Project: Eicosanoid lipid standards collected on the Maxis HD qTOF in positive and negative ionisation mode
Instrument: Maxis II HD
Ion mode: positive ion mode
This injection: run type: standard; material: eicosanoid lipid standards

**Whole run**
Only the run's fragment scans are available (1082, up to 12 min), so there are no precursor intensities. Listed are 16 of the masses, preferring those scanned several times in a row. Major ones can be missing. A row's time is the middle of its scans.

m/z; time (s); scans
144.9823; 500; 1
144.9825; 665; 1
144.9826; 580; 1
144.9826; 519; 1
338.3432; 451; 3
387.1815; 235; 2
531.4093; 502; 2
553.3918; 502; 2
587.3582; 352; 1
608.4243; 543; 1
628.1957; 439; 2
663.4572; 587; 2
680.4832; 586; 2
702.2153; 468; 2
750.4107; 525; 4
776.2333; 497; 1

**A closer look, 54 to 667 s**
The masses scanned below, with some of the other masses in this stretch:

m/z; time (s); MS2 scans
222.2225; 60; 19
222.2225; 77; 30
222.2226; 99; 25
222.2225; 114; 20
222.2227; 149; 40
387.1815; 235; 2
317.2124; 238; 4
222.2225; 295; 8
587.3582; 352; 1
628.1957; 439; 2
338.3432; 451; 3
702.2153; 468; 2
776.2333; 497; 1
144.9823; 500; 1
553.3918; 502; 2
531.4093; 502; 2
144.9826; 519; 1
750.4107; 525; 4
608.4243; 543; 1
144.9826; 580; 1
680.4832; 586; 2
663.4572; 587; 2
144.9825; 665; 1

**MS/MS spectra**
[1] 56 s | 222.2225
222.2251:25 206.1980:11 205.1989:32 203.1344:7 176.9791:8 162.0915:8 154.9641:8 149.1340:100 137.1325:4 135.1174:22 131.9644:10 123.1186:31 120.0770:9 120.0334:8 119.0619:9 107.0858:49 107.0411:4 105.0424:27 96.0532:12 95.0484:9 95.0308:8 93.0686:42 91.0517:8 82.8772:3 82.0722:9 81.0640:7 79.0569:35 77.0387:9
The ion is C15H28N+. This scan alone may not settle the call. Confidence 0.97.
Peaks: 222.2251 C15H28N+ (precursor); 149.1340 C11H17+; 135.1174 C10H15+; 123.1186 C9H15+; 107.0858 C8H11+; 77.0387 C6H5+

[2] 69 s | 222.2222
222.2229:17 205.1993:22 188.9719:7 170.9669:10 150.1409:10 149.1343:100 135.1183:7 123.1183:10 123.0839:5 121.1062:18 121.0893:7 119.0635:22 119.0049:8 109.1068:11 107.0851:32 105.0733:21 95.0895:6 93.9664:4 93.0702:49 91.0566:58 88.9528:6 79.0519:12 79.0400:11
The ion is C15H28N+. This scan alone may not settle the call.

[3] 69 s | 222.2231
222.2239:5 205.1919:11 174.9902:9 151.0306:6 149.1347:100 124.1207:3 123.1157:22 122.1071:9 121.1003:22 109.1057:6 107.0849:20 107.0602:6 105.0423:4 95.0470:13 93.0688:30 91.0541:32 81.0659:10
The ion is C15H28N+. This scan alone may not settle the call. Confidence 0.97.
Peaks: 222.2239 C15H28N+ (precursor); 149.1347 C11H17+; 121.1003 C9H13+; 107.0849 C8H11+; 93.0688 C7H9+; 91.0541 C7H7+

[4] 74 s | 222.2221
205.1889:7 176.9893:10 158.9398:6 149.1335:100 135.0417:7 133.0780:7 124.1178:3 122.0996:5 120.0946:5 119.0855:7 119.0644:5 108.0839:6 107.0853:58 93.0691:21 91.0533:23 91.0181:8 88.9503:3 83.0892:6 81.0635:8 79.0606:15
The ion is C15H28N+. This scan alone may not settle the call. Confidence 0.97.
Peaks: 149.1335 C11H17+; 119.0855 C9H11+; 107.0853 C8H11+; 93.0691 C7H9+; 91.0533 C7H7+

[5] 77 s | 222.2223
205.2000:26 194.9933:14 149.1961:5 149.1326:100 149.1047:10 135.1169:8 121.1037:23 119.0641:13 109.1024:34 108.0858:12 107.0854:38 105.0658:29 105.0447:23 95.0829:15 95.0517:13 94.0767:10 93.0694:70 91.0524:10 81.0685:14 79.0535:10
The ion is C15H28N+. This scan alone may not settle the call. Confidence 0.98.
Peaks: 149.1326 C11H17+; 135.1169 C10H15+; 109.1024 C8H13+; 107.0854 C8H11+; 93.0694 C7H9+; 79.0535 C6H7+

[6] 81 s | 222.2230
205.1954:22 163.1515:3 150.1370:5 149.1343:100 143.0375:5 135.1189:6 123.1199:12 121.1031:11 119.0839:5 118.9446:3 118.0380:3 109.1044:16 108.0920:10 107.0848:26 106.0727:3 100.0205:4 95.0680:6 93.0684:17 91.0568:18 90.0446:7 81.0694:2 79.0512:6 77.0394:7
The ion is C15H28N+. This scan alone may not settle the call. Confidence 0.97.
Peaks: 205.1954 C15H25+; 149.1343 C11H17+; 135.1189 C10H15+; 121.1031 C9H13+; 107.0848 C8H11+; 77.0394 C6H5+

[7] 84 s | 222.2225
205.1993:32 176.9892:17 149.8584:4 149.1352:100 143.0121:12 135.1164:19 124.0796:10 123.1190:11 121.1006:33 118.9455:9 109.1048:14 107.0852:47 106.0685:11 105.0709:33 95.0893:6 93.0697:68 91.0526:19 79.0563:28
The ion is C15H28N+. This scan alone may not settle the call. Confidence 0.97.
Peaks: 135.1164 C10H15+; 123.1190 C9H15+; 121.1006 C9H13+; 107.0852 C8H11+; 105.0709 C8H9+; 93.0697 C7H9+; 79.0563 C6H7+

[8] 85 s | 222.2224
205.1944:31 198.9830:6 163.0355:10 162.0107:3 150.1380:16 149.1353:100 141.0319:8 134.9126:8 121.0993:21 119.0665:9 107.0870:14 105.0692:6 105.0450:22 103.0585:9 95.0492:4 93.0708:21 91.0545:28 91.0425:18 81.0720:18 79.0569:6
The ion is C15H28N+. This scan alone may not settle the call. Some main peaks are unassigned, so the spectrum may be mixed.

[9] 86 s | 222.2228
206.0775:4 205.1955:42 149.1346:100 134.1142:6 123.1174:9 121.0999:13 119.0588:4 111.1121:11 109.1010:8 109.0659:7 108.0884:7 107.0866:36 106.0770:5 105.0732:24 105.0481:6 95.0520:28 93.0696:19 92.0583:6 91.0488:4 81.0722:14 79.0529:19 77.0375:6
The ion is C15H28N+. This scan alone may not settle the call. Confidence 0.97.
Peaks: 205.1955 C15H25+; 149.1346 C11H17+; 123.1174 C9H15+; 109.1010 C8H13+; 107.0866 C8H11+; 93.0696 C7H9+; 77.0375 C6H5+

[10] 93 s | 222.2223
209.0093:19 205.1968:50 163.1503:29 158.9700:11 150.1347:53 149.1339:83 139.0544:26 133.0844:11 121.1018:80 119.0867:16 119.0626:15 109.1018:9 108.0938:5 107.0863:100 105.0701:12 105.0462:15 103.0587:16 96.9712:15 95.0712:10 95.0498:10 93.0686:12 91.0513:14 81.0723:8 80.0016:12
The ion is C15H28N+. This scan alone may not settle the call. Confidence 0.98.
Peaks: 205.1968 C15H25+; 163.1503 C12H19+; 149.1339 C11H17+; 121.1018 C9H13+; 119.0867 C9H11+; 109.1018 C8H13+; 107.0863 C8H11+; 105.0701 C8H9+

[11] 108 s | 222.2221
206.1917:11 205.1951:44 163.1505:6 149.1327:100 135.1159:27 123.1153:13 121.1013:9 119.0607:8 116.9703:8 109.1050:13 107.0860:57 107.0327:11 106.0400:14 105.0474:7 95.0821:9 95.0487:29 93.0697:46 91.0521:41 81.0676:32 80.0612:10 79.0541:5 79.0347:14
Ion C15H28N+, likely [M+H]+ of C15H27N; structure open. This scan alone may not settle the call. Confidence 0.80.
Peaks: 206.1917 C14H24N+; 205.1951 C15H25+; 163.1505 C12H19+; 149.1327 C11H17+; 121.1013 C9H13+; 107.0860 C8H11+; 93.0697 C7H9+; 79.0541 C6H7+

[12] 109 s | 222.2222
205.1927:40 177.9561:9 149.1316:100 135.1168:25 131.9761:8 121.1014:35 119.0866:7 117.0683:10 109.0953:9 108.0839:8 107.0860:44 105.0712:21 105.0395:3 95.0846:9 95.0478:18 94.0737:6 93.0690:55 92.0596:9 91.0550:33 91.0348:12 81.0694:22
The ion is C15H28N+. Confidence 0.99.
Peaks: 135.1168 C10H15+; 121.1014 C9H13+; 119.0866 C9H11+; 107.0860 C8H11+; 105.0712 C8H9+; 95.0846 C7H11+; 93.0690 C7H9+; 91.0550 C7H7+; 81.0694 C6H9+

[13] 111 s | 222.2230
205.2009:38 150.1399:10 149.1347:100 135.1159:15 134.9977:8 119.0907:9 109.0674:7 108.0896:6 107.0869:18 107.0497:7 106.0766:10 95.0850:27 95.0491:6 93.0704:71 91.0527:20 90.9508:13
The ion is C15H28N+. This scan alone may not settle the call. Confidence 0.97.
Peaks: 149.1347 C11H17+; 107.0869 C8H11+; 95.0850 C7H11+; 93.0704 C7H9+

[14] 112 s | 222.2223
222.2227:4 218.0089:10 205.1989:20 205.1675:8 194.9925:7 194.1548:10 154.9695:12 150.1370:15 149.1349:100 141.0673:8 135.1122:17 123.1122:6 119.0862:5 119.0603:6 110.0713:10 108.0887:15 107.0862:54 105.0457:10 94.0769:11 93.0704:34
The ion is C15H28N+. This scan alone may not settle the call. Confidence 0.97.
Peaks: 222.2227 C15H28N+ (precursor); 149.1349 C11H17+; 119.0862 C9H11+; 107.0862 C8H11+; 93.0704 C7H9+

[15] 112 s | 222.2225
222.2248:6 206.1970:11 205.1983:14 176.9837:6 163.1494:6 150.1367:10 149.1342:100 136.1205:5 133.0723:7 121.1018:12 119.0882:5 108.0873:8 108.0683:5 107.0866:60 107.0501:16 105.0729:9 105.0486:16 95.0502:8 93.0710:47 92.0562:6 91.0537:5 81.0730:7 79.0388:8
The ion is C15H28N+. This scan alone may not settle the call. Confidence 0.97.
Peaks: 222.2248 C15H28N+ (precursor); 205.1983 C15H25+; 163.1494 C12H19+; 149.1342 C11H17+; 121.1018 C9H13+; 107.0866 C8H11+; 93.0710 C7H9+; 91.0537 C7H7+

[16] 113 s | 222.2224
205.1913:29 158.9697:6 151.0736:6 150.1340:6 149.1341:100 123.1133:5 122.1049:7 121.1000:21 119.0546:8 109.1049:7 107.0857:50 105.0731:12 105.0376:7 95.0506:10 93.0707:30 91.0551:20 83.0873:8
The ion is C15H28N+. This scan alone may not settle the call. Confidence 0.97.
Peaks: 149.1341 C11H17+; 107.0857 C8H11+; 93.0707 C7H9+; 91.0551 C7H7+; 83.0873 C6H11+

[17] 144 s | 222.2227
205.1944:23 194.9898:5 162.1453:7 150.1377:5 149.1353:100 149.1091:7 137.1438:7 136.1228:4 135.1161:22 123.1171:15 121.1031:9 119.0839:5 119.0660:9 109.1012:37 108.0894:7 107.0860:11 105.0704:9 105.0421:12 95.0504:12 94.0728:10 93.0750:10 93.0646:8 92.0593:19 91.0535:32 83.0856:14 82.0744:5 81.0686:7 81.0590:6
The ion is C15H28N+. This scan alone may not settle the call. Confidence 0.97.
Peaks: 205.1944 C15H25+; 135.1161 C10H15+; 123.1171 C9H15+; 121.1031 C9H13+; 109.1012 C8H13+; 107.0860 C8H11+; 105.0704 C8H9+; 91.0535 C7H7+; 83.0856 C6H11+

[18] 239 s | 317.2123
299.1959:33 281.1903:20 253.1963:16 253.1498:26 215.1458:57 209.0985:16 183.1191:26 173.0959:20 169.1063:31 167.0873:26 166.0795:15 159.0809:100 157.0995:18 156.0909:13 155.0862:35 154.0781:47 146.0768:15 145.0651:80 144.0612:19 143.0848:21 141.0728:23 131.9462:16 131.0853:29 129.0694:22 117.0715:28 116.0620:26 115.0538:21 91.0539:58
Tentatively 15-deoxy-PGJ2, CCCCCC=CC=C1C(=O)C=CC1CC=CCCCC(=O)O (C20H28O3, [M+H]+). Confidence 0.63.
Peaks: 281.1903 C20H25O+; 253.1963 C19H25+; 215.1458 C15H19O+; 183.1191 C14H15+; 173.0959 C12H13O+; 167.0873 C13H11+; 159.0809 C11H11O+; 155.0862 C12H11+; 145.0651 C10H9O+; 143.0848 C11H11+; 131.0853 C10H11+; 129.0694 C10H9+; 117.0715 C9H9+; 115.0538 C9H7+; 91.0539 C7H7+
Possible structures for C20H28O3 [M+H]+ (probability): 15-deoxy-PGJ2, CCCCCC=CC=C1C(=O)C=CC1CC=CCCCC(=O)O 63%; 15-deoxy-Delta(12,14)-prostaglandin A2, CCCCCC=CC=C1C=CC(=O)C1CC=CCCCC(=O)O 33%; none of these 4%

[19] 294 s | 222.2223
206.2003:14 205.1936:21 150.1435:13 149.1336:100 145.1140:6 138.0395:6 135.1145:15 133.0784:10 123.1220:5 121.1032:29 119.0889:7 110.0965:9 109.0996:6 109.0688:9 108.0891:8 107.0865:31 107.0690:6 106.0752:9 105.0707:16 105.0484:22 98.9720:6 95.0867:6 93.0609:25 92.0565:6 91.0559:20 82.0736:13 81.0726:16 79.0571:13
The ion is C15H28N+. This scan alone may not settle the call. Confidence 0.94.
Peaks: 149.1336 C11H17+; 121.1032 C9H13+; 110.0965 C7H12N+; 107.0865 C8H11+; 105.0707 C8H9+; 95.0867 C7H11+; 91.0559 C7H7+

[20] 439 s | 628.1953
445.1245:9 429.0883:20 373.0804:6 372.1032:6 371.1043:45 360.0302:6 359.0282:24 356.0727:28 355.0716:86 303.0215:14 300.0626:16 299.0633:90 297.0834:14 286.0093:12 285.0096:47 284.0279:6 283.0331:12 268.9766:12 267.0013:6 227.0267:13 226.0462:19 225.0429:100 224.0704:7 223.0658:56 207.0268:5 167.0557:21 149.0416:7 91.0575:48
Reads as siloxane background ion. Confidence 0.95.

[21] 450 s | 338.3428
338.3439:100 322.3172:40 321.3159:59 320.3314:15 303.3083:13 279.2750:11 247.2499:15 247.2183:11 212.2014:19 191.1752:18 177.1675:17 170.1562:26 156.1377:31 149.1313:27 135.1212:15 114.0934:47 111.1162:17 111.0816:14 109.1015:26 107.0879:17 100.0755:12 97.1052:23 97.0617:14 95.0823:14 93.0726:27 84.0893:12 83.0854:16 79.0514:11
A weak lead: FA 22:1 amide, C22H43NO, [M+H]+. Confidence 0.65.
Peaks: 338.3439 C22H44NO+ (precursor); 321.3159 C22H41O+; 320.3314 C22H42N+; 303.3083 C22H39+; 212.2014 C13H26NO+; 170.1562 C10H20NO+; 156.1377 C9H18NO+; 114.0934 C6H12NO+; 111.1162 C8H15+; 111.0816 C7H11O+; 109.1015 C8H13+; 107.0879 C8H11+; 100.0755 C5H10NO+; 83.0854 C6H11+

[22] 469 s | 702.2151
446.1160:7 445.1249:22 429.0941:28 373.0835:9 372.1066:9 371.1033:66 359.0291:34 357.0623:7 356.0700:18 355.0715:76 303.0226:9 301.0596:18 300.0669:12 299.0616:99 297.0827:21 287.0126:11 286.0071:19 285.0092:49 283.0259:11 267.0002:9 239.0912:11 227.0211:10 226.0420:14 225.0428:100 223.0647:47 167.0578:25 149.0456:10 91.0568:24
Reads as siloxane background ion. Confidence 0.95.

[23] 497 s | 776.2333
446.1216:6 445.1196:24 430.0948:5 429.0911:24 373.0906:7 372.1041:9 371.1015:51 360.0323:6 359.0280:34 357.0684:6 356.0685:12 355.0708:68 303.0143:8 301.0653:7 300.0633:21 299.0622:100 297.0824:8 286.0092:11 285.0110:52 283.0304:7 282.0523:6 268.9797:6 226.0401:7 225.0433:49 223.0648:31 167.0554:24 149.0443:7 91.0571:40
Reads as siloxane background ion. Confidence 0.95.

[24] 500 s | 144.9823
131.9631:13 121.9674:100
The ion is C5H2N2NaS+. This scan alone may not settle the call. Some main peaks are unassigned, so the spectrum may be mixed.

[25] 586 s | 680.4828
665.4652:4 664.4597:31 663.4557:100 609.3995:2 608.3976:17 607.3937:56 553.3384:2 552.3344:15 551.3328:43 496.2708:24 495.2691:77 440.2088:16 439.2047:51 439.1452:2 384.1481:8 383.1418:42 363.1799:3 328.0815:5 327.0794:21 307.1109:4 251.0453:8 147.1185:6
Likely Tris(2,4-di-tert-butylphenyl)phosphate, CC(C)(C)c1ccc(OP(=O)(Oc2ccc(C(C)(C)C)cc2C(C)(C)C)Oc2ccc(C(C)(C)C)cc2C(C)(C)C)c(C(C)(C)C)c1 (C42H63O4P, [M+NH4]+). Confidence 0.85.
Peaks: 663.4557 C42H64O4P+; 607.3937 C38H56O4P+; 551.3328 C34H48O4P+; 495.2691 C30H40O4P+; 439.2047 C26H32O4P+; 383.1418 C22H24O4P+; 147.1185 C11H15+
Possible structures for C42H63O4P [M+NH4]+ (probability): Tris(2,4-di-tert-butylphenyl)phosphate, CC(C)(C)c1ccc(OP(=O)(Oc2ccc(C(C)(C)C)cc2C(C)(C)C)Oc2ccc(C(C)(C)C)cc2C(C)(C)C)c(C(C)(C)C)c1 85%; none of these 15%

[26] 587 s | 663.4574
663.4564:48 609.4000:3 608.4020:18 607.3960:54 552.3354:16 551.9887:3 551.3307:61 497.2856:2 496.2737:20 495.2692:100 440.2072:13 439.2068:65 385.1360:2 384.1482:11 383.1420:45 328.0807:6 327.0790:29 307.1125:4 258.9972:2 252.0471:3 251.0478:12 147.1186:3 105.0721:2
Appears at about the same time as scan 25, and together they fit one molecule, C42H63O4P, as [M+NH4]+ there and [M+H]+ here. Neutral formula C42H63O4P ([M+H]+); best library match Tris(2,4-di-tert-butylphenyl)phosphate, SMILES CC(C)(C)c1ccc(OP(=O)(Oc2ccc(C(C)(C)C)cc2C(C)(C)C)Oc2ccc(C(C)(C)C)cc2C(C)(C)C)c(C(C)(C)C)c1.
Peaks: 663.4564 C42H64O4P+ (precursor); 607.3960 C38H56O4P+; 551.3307 C34H48O4P+; 495.2692 C30H40O4P+; 439.2068 C26H32O4P+; 383.1420 C22H24O4P+; 327.0790 C18H16O4P+

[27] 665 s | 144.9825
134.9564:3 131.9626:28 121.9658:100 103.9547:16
Reads as inorganic or metal-containing ion. Confidence 0.80.

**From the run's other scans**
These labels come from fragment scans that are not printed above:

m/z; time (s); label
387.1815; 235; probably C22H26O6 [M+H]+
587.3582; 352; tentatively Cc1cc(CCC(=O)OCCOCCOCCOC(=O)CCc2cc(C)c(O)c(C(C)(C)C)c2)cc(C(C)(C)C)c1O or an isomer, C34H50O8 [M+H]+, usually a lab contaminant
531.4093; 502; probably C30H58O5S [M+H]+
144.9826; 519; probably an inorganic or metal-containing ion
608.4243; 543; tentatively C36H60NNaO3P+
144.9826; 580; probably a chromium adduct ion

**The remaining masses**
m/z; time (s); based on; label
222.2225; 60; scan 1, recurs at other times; probably C15H28N+ (perhaps background, or a peak's tail)
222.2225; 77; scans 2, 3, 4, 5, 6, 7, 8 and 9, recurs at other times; probably C15H28N+ (perhaps background, or a peak's tail)
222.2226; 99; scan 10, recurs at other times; probably C15H28N+ (perhaps background, or a peak's tail)
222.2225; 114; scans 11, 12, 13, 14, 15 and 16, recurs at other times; probably C15H27N [M+H]+ (perhaps background, or a peak's tail)
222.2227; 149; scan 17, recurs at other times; probably C15H28N+ (perhaps background, or a peak's tail)
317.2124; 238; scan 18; tentatively 15-deoxy-PGJ2, C20H28O3 [M+H]+
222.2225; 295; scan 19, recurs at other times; probably C15H28N+ (perhaps background, or a peak's tail)
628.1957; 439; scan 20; probably a siloxane background ion
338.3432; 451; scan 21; tentatively FA 22:1 amide, C22H43NO [M+H]+, usually a lab contaminant
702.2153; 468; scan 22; probably a siloxane background ion
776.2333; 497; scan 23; probably a siloxane background ion
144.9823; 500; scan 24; probably C5H2N2NaS+ (the spectrum may be mixed)
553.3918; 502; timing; probably [M+Na]+ of the molecule that gives 531.4093 (C30H58O5S)
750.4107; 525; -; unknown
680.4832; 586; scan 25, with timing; probably [M+NH4]+ of the molecule that gives 663.4572 (putatively Tris(2,4-di-tert-butylphenyl)phosphate), usually a lab contaminant
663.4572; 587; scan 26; putatively Tris(2,4-di-tert-butylphenyl)phosphate, C42H63O4P [M+H]+, usually a lab contaminant
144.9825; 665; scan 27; probably an inorganic or metal-containing ion

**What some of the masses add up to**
- At 502 s, 2 masses probably come from one molecule, C30H58O5S: 531.4093 [M+H]+ and 553.3918 [M+Na]+.
- At 587 s, 2 masses probably come from one molecule, putatively Tris(2,4-di-tert-butylphenyl)phosphate (C42H63O4P), usually a lab contaminant: 663.4572 [M+H]+ and 680.4832 [M+NH4]+.